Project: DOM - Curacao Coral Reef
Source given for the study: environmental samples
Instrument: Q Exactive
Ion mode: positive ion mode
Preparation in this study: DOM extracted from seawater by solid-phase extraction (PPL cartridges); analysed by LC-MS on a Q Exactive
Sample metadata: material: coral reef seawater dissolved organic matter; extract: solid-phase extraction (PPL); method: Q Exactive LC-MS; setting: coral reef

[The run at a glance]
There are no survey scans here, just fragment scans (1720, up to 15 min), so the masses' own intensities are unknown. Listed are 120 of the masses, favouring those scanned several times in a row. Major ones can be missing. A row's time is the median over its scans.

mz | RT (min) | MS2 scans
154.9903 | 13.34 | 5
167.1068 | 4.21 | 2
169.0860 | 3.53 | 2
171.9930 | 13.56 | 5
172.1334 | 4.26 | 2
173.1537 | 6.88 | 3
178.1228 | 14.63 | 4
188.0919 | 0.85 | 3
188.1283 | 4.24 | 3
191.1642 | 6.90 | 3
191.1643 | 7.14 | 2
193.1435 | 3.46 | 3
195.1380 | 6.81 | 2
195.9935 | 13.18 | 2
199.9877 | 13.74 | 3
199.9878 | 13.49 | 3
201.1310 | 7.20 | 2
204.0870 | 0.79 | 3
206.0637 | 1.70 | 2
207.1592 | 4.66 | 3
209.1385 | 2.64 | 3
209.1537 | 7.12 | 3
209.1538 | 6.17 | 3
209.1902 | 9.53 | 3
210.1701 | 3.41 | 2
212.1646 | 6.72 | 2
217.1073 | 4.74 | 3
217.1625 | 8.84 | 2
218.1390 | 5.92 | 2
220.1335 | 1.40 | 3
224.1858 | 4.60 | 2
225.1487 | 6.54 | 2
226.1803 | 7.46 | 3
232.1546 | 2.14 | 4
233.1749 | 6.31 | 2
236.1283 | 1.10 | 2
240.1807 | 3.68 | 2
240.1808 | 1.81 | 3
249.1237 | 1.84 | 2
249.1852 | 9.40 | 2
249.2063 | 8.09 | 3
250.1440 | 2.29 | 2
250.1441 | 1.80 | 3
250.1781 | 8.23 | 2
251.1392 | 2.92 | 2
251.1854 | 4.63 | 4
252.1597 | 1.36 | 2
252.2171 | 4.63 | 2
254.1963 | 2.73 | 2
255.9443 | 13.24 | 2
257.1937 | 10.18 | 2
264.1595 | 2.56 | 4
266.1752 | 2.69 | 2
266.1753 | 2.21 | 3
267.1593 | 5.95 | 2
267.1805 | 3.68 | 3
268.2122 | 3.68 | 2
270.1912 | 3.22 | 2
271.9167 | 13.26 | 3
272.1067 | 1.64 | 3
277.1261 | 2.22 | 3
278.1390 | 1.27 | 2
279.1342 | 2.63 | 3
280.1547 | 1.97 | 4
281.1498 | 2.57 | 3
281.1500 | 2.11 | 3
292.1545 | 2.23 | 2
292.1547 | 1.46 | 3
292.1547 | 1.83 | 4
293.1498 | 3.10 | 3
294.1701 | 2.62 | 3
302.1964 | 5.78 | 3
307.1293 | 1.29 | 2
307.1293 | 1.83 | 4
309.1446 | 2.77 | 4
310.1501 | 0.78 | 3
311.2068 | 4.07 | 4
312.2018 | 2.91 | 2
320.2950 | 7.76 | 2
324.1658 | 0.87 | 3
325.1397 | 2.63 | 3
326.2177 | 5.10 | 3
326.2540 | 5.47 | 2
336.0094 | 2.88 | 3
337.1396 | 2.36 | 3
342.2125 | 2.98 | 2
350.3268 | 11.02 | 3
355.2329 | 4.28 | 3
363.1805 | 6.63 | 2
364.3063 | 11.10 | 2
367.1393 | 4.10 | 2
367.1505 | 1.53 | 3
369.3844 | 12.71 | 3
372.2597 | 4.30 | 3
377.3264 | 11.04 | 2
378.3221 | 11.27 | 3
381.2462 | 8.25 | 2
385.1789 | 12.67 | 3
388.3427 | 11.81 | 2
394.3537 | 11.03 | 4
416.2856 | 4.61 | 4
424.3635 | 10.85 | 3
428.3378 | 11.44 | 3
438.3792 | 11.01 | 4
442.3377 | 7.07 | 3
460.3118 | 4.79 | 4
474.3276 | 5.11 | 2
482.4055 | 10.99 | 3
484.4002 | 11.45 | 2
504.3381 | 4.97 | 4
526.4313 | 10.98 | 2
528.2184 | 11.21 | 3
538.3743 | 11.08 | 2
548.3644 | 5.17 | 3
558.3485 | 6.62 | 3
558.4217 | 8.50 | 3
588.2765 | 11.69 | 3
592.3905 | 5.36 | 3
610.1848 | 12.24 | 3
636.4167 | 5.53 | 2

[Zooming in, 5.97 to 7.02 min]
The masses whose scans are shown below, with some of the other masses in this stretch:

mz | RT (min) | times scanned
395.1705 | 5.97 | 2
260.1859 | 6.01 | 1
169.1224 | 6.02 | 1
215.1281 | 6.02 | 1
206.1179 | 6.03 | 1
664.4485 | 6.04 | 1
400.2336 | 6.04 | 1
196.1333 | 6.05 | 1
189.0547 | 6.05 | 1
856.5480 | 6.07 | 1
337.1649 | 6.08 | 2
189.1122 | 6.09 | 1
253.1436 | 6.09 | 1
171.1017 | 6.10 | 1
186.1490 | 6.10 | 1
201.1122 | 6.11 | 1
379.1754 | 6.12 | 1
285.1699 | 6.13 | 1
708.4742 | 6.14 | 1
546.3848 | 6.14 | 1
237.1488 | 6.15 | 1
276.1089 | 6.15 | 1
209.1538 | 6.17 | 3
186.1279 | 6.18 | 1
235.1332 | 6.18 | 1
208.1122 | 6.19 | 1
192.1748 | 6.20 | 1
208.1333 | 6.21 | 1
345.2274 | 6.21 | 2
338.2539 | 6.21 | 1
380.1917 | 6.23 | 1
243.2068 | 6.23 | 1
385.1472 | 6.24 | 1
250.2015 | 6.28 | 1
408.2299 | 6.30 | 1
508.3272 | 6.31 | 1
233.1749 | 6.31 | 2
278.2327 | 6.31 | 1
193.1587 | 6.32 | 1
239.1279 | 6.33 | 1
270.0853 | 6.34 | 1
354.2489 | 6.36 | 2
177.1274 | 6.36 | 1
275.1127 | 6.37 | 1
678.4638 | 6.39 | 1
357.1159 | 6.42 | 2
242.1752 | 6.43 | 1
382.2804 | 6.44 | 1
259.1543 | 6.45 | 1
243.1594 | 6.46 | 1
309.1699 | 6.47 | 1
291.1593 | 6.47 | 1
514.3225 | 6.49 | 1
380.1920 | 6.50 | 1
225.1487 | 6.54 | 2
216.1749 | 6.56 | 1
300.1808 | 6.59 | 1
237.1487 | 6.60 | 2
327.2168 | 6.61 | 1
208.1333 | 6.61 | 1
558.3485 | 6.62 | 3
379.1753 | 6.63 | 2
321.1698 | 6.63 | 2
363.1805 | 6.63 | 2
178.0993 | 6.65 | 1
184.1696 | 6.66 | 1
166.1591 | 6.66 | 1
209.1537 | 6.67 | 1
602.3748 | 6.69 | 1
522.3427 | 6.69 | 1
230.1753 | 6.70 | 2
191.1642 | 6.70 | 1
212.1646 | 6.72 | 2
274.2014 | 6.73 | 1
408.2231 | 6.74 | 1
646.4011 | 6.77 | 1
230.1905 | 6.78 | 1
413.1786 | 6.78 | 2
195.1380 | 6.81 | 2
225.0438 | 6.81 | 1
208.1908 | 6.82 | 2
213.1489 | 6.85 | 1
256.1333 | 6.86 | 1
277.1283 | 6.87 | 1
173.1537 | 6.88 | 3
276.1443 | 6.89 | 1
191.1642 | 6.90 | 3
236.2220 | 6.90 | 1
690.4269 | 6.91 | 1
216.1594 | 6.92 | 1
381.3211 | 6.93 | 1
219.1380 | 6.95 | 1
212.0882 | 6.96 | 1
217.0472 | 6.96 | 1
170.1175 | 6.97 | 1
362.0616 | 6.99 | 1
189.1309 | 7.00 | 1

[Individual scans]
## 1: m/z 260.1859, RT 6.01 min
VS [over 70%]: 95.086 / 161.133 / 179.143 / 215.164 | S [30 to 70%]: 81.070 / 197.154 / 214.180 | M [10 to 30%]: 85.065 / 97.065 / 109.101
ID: Assigned product ions: 215.164 C12H23O3+, 214.180 C12H24NO2+, 197.154 C12H21O2+, 179.143 C12H19O+, 161.133 C12H17+, 95.086 C7H11+. The ion is C13H26NO4+. (p = 0.99)

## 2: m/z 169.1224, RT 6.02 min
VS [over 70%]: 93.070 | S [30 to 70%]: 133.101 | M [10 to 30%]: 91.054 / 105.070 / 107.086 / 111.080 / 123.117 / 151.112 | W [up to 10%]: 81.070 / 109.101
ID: Assigned ions: 133.101 C10H13+, 93.070 C7H9+. Likely formula C10H16O2 ([M+H]+, ion C10H17O2+). (p = 0.85)

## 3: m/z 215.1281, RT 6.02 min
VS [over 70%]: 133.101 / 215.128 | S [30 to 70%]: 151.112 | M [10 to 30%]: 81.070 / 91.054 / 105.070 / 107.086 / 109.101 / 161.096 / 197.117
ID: Losses from the precursor: H2O to 197.117, 3 H2O to 161.096, CH2O2 + H2O to 151.112. Fragments: 151.112 C10H15O+, 133.101 C10H13+, 109.101 C8H13+, 91.054 C7H7+. Tentatively the lipid FA 11:2;O2 (C11H18O4, [M+H]+). (p = 0.61)

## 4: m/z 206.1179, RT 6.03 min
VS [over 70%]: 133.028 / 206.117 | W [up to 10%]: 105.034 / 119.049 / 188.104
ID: The ion is C12H16NO2+. (p = 1.00) Likely class: Benzene and substituted derivatives.

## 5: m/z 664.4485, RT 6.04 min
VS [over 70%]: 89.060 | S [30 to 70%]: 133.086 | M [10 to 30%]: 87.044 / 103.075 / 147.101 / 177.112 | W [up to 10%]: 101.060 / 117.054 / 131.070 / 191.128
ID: Peaks explained: 177.112 C8H17O4+, 133.086 C6H13O3+, 89.060 C4H9O2+, 87.044 C4H7O2+. Likely formula C30H62O14 ([M+NH4]+, ion C30H66NO14+). (p = 0.97) Likely class: Organooxygen compounds.

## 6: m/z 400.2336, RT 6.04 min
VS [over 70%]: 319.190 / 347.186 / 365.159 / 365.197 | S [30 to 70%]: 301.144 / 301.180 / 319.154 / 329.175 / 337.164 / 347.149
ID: Likely formula C20H30O7 ([M+NH4]+, ion C20H34NO7+). (p = 0.91)

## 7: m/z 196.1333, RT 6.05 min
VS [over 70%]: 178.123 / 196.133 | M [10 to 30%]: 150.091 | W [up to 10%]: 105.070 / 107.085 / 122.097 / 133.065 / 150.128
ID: Assigned ions: 178.123 C11H16NO+, 150.091 C9H12NO+. The ion is C11H18NO2+. (p = 1.00)

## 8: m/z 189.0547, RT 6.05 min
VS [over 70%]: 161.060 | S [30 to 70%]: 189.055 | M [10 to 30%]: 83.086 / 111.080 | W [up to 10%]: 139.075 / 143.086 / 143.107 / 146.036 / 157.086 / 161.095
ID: The ion is C11H9O3+. (p = 1.00). Likely class: Naphthalenes.
Ranked candidates for C11H8O3 [M+H]+:
- 4-Methoxy-1,2-naphthoquinone, COC1=CC(=O)C(=O)c2ccccc21 0.19
- 2-Methoxy-1,4-naphthoquinone, COC1=CC(=O)c2ccccc2C1=O 0.11
- other 0.70

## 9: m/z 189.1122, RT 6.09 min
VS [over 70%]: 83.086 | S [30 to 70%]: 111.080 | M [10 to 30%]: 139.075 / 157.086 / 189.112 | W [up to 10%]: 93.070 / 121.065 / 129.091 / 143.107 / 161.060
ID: Assigned ions: 139.075 C8H11O2+, 111.080 C7H11O+, 83.086 C6H11+. Likely formula C9H16O4 ([M+H]+, ion C9H17O4+). (p = 0.99).
Ranked candidates for C9H16O4 [M+H]+:
- Suberic acid monomethyl ester, COC(=O)CCCCCCC(=O)O 0.52
- Azelaic acid, O=C(O)CCCCCCCC(=O)O 0.10
- other 0.38

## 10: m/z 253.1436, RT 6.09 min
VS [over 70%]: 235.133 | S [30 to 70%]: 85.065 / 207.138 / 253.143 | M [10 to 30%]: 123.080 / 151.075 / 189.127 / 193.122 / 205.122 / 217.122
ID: Assigned product ions: 235.133 C14H19O3+, 217.122 C14H17O2+, 207.138 C13H19O2+, 189.127 C13H17O+, 151.075 C9H11O2+, 85.065 C5H9O+. Likely formula C14H20O4 ([M+H]+, ion C14H21O4+). (p = 0.87)

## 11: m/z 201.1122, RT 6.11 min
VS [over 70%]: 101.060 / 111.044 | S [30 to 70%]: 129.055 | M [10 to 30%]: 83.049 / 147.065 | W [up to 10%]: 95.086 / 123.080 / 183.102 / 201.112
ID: Fragment formulas: 129.055 C6H9O3+, 111.044 C6H7O2+, 101.060 C5H9O2+, 83.049 C5H7O+. The ion is C10H17O4+. (p = 1.00)

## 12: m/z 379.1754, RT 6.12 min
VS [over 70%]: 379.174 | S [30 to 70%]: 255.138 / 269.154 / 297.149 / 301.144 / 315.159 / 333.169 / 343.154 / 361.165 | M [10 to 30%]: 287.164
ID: Assigned product ions: 361.165 C20H25O6+, 343.154 C20H23O5+, 315.159 C19H23O4+, 297.149 C19H21O3+. Likely formula C20H26O7 ([M+H]+, ion C20H27O7+). (p = 0.93)

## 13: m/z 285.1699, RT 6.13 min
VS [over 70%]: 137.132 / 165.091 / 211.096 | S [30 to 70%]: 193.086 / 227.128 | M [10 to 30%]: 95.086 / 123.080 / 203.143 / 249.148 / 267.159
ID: Fragments: 267.159 C15H23O4+, 227.128 C12H19O4+, 211.096 C11H15O4+, 203.143 C14H19O+, 165.091 C10H13O2+, 137.132 C10H17+. The ion is C15H25O5+. (p = 1.00)

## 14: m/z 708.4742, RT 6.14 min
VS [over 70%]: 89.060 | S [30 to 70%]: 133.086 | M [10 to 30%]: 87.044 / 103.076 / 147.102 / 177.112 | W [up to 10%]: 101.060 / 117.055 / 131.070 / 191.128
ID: Assigned product ions: 133.086 C6H13O3+, 89.060 C4H9O2+. Likely formula C32H66O15 ([M+NH4]+, ion C32H70NO15+). (p = 0.84) Likely class: Organooxygen compounds.

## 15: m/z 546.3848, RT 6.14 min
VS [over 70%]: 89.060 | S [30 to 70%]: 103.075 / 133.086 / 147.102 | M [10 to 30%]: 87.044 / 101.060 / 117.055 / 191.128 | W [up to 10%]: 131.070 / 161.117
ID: Assigned product ions: 147.102 C7H15O3+, 133.086 C6H13O3+, 103.075 C5H11O2+, 89.060 C4H9O2+. Likely formula C25H52O11 ([M+NH4]+, ion C25H56NO11+). (p = 0.97) Likely class: Organooxygen compounds.

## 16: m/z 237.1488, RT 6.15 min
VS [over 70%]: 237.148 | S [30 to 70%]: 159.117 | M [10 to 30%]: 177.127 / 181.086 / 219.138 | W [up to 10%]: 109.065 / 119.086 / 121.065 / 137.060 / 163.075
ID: Peaks explained: 219.138 C14H19O2+, 181.086 C10H13O3+, 177.127 C12H17O+, 163.075 C10H11O2+, 159.117 C12H15+, 119.086 C9H11+. The ion is C14H21O3+. (p = 1.00)

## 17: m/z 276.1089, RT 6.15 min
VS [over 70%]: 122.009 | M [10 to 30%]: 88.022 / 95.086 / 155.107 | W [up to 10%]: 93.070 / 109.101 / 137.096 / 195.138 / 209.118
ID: Formula candidates: C12H22NO2S2+, score 0.83. The first would be C12H21NO2S2 as [M+H]+. Under C12H22NO2S2+: assigned product ions: 155.107 C9H15O2+, 122.009 C3H8NS2+, 95.086 C7H11+, 88.022 C3H6NS+.

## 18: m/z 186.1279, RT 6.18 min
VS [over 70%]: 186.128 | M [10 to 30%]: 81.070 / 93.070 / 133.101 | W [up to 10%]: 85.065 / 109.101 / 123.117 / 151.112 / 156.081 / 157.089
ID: Peaks explained: 133.101 C10H13+, 93.070 C7H9+, 81.070 C6H9+. Likely formula C13H15N ([M+H]+, ion C13H16N+). (p = 0.93)

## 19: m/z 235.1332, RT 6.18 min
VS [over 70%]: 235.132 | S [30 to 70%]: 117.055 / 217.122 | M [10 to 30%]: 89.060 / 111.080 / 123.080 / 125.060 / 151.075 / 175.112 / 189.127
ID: Assigned ions: 217.122 C14H17O2+, 117.055 C5H9O3+, 111.080 C7H11O+. Likely formula C14H18O3 ([M+H]+, ion C14H19O3+). (p = 0.84).
Ranked candidates for C14H18O3 [M+H]+:
- CC12CCCCC13OC(C2=O)C1(C=CCC1)O3 0.04
- O=C1CCCC=C1CCC1=C(O)CCCC1=O 0.04
- CC1=C2CC3C(=O)CCCC3(C)CC2OC1=O 0.03
- other 0.89

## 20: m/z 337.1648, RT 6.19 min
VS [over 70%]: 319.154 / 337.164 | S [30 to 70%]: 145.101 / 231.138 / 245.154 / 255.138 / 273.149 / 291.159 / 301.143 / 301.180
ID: Assigned ions: 319.154 C18H23O5+, 273.149 C17H21O3+. Likely formula C18H24O6 ([M+H]+, ion C18H25O6+). (p = 0.92)

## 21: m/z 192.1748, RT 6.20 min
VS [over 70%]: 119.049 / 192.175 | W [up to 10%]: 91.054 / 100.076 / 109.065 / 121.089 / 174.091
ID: Best ion formula, uncertain: C13H22N+.

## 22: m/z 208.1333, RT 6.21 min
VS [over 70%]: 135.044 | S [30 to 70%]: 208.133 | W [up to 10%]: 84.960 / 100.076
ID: Peaks explained: 135.044 C8H7O2+, 100.076 C5H10NO+. The ion is C12H18NO2+. (p = 1.00) Likely class: Benzene and substituted derivatives.

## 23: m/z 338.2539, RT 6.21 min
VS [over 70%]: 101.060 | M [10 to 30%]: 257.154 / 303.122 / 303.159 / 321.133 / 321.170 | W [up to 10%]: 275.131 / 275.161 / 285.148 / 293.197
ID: Assigned product ions: 293.197 C14H29O6+, 101.060 C5H9O2+. Likely formula C16H32O6 ([M+NH4]+, ion C16H36NO6+). (p = 0.92)

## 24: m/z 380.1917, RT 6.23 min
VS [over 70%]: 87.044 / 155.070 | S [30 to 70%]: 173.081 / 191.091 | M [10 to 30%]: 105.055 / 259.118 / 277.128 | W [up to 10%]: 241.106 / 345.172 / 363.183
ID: Peaks explained: 173.081 C8H13O4+, 155.070 C8H11O3+, 87.044 C4H7O2+. [M+NH4]+ of C16H26O9, probably CC(O)CC(=O)OC(C)CC(=O)OC(C)CC(=O)OC(C)CC(=O)O. (p = 0.71). Likely class: Carboxylic acids and derivatives.
Ranked candidates for C16H26O9 [M+NH4]+:
- CC(O)CC(=O)OC(C)CC(=O)OC(C)CC(=O)OC(C)CC(=O)O 0.71
- other 0.29

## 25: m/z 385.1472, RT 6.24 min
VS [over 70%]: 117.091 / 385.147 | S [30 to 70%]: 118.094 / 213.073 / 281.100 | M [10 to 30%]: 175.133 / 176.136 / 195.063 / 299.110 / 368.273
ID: Appears at about the same time as scan 24, and together they fit one molecule, C16H26O9, as [M+NH4]+ there and [M+Na]+ here. Assigned product ions: 299.110 C12H20NaO7+, 281.100 C12H18NaO6+, 213.073 C8H14NaO5+, 195.063 C8H12NaO4+, 175.133 C9H19O3+, 117.091 C6H13O2+. [M+Na]+ of C16H26O9; a weak lead is CC(O)CC(=O)OC(C)CC(=O)OC(C)CC(=O)OC(C)CC(=O)O or something close to it. (p = 0.51). Likely class: Carboxylic acids and derivatives.
Ranked candidates for C16H26O9 [M+Na]+:
- CC(O)CC(=O)OC(C)CC(=O)OC(C)CC(=O)OC(C)CC(=O)O 0.40
- other 0.60

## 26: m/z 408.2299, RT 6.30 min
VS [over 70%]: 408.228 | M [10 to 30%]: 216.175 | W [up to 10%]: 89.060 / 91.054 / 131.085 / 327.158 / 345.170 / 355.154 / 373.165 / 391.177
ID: Fragments with one fitting formula: 131.085 C10H11+, 91.054 C7H7+, 89.060 C4H9O2+. Formula candidates: C22H35NO4P+, score 0.11.

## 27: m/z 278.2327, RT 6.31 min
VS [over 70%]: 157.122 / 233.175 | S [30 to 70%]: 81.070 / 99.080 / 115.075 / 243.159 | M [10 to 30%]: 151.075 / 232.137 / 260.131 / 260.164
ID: Losses from the precursor: C2H7N to 233.175. Likely formula C14H28O4 ([M+NH4]+, ion C14H32NO4+). This scan alone may not settle the call. (p = 0.70)

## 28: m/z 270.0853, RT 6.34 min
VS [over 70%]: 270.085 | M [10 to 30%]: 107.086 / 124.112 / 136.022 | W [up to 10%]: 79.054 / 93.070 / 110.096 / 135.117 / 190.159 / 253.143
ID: Fragments with one fitting formula: 107.086 C8H11+, 93.070 C7H9+, 79.054 C6H7+.

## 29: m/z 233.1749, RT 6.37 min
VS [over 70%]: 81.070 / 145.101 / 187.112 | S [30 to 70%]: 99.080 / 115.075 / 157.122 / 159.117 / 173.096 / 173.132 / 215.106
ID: The ion is C12H25O4+. This scan alone may not settle the call. (p = 0.97)

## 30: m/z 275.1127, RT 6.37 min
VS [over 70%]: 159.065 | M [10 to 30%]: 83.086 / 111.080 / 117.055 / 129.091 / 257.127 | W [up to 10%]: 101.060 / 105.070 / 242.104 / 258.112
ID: Assigned ions: 159.065 C7H11O4+, 129.091 C7H13O2+, 117.055 C5H9O3+, 83.086 C6H11+. Likely formula C12H18O7 ([M+H]+, ion C12H19O7+). (p = 0.72)

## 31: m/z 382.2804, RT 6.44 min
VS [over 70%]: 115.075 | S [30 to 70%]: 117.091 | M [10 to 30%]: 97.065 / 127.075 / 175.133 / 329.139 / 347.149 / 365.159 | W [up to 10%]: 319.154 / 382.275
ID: Likely formula C18H36O7 ([M+NH4]+, ion C18H40NO7+). This scan alone may not settle the call. (p = 0.89)

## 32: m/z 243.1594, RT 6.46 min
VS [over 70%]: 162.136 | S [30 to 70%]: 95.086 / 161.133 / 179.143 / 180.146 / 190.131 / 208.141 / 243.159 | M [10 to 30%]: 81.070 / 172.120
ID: Losses from the precursor: CH2O2 + H2O to 179.143. Assigned product ions: 179.143 C12H19O+, 161.133 C12H17+, 95.086 C7H11+, 81.070 C6H9+. The ion is C13H23O4+. (p = 0.99) Likely class: Fatty Acyls.

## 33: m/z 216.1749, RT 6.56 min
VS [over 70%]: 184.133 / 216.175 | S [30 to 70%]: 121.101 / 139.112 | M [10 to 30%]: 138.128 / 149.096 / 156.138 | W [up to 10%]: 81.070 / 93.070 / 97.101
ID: Losses from the precursor: C6H6 to 138.128. Fragments with one fitting formula: 138.128 C9H16N+, 121.101 C9H13+, 97.101 C7H13+, 93.070 C7H9+, 81.070 C6H9+.

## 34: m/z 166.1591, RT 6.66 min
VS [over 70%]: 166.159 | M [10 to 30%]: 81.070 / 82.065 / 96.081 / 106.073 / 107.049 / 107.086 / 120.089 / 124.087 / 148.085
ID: Losses from the precursor: C3H9N to 107.086. Assigned product ions: 107.086 C8H11+, 96.081 C6H10N+, 82.065 C5H8N+, 81.070 C6H9+. Best ion formula, uncertain: C11H20N+. Possibly formed in the source.

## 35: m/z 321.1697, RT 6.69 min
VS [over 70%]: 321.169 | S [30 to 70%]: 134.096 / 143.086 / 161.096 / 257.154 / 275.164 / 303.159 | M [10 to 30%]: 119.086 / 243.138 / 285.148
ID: Losses from the precursor: H2O to 303.159, 2 H2O to 285.148, CH2O2 to 275.164, CH2O2 + H2O to 257.154. Assigned product ions: 303.159 C18H23O4+, 275.164 C17H23O3+, 257.154 C17H21O2+, 243.138 C16H19O2+, 161.096 C11H13O+, 143.086 C11H11+. Likely formula C18H24O5 ([M+H]+, ion C18H25O5+). (p = 0.85)

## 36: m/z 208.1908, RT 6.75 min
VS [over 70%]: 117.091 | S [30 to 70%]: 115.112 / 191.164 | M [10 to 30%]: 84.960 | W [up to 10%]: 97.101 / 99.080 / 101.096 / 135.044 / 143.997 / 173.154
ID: Losses from the precursor: NH3 to 191.164. Fragment formulas: 191.164 C10H23O3+, 115.112 C7H15O+, 101.096 C6H13O+, 99.080 C6H11O+. Likely formula C10H22O3 ([M+NH4]+, ion C10H26NO3+). Much of the strong signal is not assigned to this ion.

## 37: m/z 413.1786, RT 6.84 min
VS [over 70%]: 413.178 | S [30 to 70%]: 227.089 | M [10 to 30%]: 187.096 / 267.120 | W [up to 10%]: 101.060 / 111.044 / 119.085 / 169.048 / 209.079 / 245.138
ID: Losses from the precursor: C6H10O4 to 267.120. Likely formula C18H30O9 ([M+Na]+, ion C18H30NaO9+). (p = 0.88)

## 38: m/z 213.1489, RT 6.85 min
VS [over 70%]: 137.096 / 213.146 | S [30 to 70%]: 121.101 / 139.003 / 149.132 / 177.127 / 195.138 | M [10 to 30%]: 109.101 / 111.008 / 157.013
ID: Losses from the precursor: H2O to 195.138, 2 H2O to 177.127, CH2O2 + H2O to 149.132. Fragments with one fitting formula: 149.132 C11H17+, 137.096 C9H13O+, 121.101 C9H13+, 109.101 C8H13+.

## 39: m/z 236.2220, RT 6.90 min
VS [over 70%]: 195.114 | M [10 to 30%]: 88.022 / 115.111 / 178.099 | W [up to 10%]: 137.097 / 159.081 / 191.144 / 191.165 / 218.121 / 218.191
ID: No annotation.

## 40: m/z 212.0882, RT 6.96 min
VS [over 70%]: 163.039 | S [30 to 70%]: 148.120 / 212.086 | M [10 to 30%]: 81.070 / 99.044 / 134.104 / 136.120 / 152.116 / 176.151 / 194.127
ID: Fragments with one fitting formula: 99.044 C5H7O2+, 81.070 C6H9+.

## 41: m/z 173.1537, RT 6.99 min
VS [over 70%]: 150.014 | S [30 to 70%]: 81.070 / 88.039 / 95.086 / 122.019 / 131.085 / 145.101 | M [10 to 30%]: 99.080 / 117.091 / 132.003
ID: Losses from the precursor: C4H8 to 117.091. Assigned product ions: 117.091 C6H13O2+, 99.080 C6H11O+, 95.086 C7H11+, 81.070 C6H9+. Likely formula C10H20O2 ([M+H]+, ion C10H21O2+).

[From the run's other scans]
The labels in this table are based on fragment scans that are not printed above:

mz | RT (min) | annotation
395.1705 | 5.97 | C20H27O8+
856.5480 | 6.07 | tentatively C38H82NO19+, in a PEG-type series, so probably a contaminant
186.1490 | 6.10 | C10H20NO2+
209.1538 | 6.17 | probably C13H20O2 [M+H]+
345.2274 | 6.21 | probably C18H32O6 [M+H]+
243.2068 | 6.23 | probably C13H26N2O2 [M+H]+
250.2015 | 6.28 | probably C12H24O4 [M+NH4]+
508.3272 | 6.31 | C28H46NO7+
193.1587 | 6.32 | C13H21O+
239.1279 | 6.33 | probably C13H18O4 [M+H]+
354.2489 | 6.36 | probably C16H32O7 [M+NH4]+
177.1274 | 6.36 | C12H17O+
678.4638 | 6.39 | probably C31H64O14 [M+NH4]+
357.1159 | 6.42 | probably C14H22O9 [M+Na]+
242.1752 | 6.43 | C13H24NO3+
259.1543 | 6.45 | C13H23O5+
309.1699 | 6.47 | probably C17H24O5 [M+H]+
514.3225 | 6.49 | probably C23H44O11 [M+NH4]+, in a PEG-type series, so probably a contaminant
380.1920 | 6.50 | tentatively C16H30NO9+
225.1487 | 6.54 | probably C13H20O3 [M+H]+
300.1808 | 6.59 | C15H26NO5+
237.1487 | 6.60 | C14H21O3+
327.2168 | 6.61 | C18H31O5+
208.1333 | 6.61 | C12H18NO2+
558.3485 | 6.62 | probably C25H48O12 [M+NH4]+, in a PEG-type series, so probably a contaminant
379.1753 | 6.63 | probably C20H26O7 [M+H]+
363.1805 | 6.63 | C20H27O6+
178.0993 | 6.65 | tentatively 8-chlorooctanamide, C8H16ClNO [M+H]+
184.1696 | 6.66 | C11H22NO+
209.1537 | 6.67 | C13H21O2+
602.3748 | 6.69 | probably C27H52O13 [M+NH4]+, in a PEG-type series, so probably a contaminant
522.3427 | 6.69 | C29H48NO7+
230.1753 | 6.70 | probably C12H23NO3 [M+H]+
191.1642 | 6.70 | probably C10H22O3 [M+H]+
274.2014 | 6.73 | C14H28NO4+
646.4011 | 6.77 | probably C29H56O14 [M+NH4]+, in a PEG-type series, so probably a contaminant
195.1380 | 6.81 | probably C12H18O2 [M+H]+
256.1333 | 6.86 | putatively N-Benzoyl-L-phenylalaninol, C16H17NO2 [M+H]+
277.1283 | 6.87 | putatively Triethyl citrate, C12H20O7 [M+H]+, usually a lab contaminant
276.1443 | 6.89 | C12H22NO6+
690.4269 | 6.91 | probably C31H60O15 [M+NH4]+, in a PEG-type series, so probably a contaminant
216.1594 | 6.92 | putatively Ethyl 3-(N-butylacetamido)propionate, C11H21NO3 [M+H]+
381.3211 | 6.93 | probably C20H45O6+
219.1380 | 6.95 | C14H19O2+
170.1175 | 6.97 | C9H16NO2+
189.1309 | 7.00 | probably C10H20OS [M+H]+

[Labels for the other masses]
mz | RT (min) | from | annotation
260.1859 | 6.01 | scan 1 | C13H26NO4+
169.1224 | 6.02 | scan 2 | probably C10H16O2 [M+H]+
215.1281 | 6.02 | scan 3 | tentatively FA 11:2;O2, C11H18O4 [M+H]+
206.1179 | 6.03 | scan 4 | C12H16NO2+
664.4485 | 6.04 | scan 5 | probably C30H62O14 [M+NH4]+, in a PEG-type series, so probably a contaminant
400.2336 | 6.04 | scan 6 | probably C20H30O7 [M+NH4]+
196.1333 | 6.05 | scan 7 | C11H18NO2+
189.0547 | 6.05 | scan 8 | C11H9O3+
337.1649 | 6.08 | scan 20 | probably C18H24O6 [M+H]+
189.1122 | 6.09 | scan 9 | probably C9H16O4 [M+H]+
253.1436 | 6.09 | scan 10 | probably C14H20O4 [M+H]+
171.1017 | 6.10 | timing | probably [M+H-H2O]+ of the molecule that gives 189.1122 (C9H16O4)
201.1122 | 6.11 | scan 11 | C10H17O4+
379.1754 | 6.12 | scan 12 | probably C20H26O7 [M+H]+
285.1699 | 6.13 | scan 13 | C15H25O5+
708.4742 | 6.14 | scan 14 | probably C32H66O15 [M+NH4]+, in a PEG-type series, so probably a contaminant
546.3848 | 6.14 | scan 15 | probably C25H52O11 [M+NH4]+
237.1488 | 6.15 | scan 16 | C14H21O3+
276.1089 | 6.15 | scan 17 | unknown
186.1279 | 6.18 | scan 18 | probably C13H15N [M+H]+
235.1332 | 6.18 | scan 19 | probably C14H18O3 [M+H]+
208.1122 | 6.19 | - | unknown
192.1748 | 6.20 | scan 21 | tentatively C13H22N+
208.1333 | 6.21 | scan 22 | C12H18NO2+
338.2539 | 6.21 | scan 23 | probably C16H32O6 [M+NH4]+
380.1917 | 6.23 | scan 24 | likely CC(O)CC(=O)OC(C)CC(=O)OC(C)CC(=O)OC(C)CC(=O)O, C16H26O9 [M+NH4]+
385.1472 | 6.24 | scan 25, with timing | probably [M+Na]+ of the molecule that gives 380.1917 (C16H26O9)
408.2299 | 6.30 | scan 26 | unknown
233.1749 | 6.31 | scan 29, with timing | probably [M+H]+ of the molecule that gives 250.2015 (C12H24O4)
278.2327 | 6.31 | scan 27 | probably C14H28O4 [M+NH4]+
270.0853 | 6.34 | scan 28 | unknown
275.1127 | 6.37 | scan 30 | probably C12H18O7 [M+H]+
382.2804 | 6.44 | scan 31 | probably C18H36O7 [M+NH4]+
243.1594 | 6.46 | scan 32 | C13H23O4+
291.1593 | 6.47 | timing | probably [M+H-H2O]+ of the molecule that gives 309.1699 (C17H24O5)
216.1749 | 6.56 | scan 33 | unknown
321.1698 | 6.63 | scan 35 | probably C18H24O5 [M+H]+
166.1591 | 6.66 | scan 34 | tentatively C11H20N+
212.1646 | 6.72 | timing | probably [M+H-H2O]+ of the molecule that gives 230.1753 (C12H23NO3)
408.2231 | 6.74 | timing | probably [M+NH4]+ of the molecule that gives 413.1786 (C18H30O9)
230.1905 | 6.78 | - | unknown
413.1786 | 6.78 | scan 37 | probably C18H30O9 [M+Na]+
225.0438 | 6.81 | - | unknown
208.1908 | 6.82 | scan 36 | probably C10H22O3 [M+NH4]+ (the spectrum may be mixed)
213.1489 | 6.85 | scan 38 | unknown
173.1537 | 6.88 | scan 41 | probably C10H20O2 [M+H]+
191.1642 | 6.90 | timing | probably [M+H]+ of the molecule that gives 208.1908 (C10H22O3)
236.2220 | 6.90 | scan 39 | unknown
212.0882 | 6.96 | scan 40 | unknown
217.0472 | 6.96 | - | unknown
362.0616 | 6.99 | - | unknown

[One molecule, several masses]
- At 6.09 min, 2 masses probably come from one molecule, C9H16O4: 189.1122 [M+H]+ and 171.1017 [M+H-H2O]+.
- At 6.23 min, 2 masses probably come from one molecule, likely CC(O)CC(=O)OC(C)CC(=O)OC(C)CC(=O)OC(C)CC(=O)O (C16H26O9): 380.1917 [M+NH4]+ and 385.1472 [M+Na]+.
- At 6.28 min, 2 masses probably come from one molecule, C12H24O4: 250.2015 [M+NH4]+ and 233.1749 [M+H]+.
- At 6.47 min, 2 masses probably come from one molecule, C17H24O5: 309.1699 [M+H]+ and 291.1593 [M+H-H2O]+.
- At 6.70 min, 2 masses probably come from one molecule, C12H23NO3: 230.1753 [M+H]+ and 212.1646 [M+H-H2O]+.
- At 6.78 min, 2 masses probably come from one molecule, C18H30O9: 413.1786 [M+Na]+ and 408.2231 [M+NH4]+.
- At 6.82 min, 2 masses probably come from one molecule, C10H22O3: 208.1908 [M+NH4]+ and 191.1642 [M+H]+.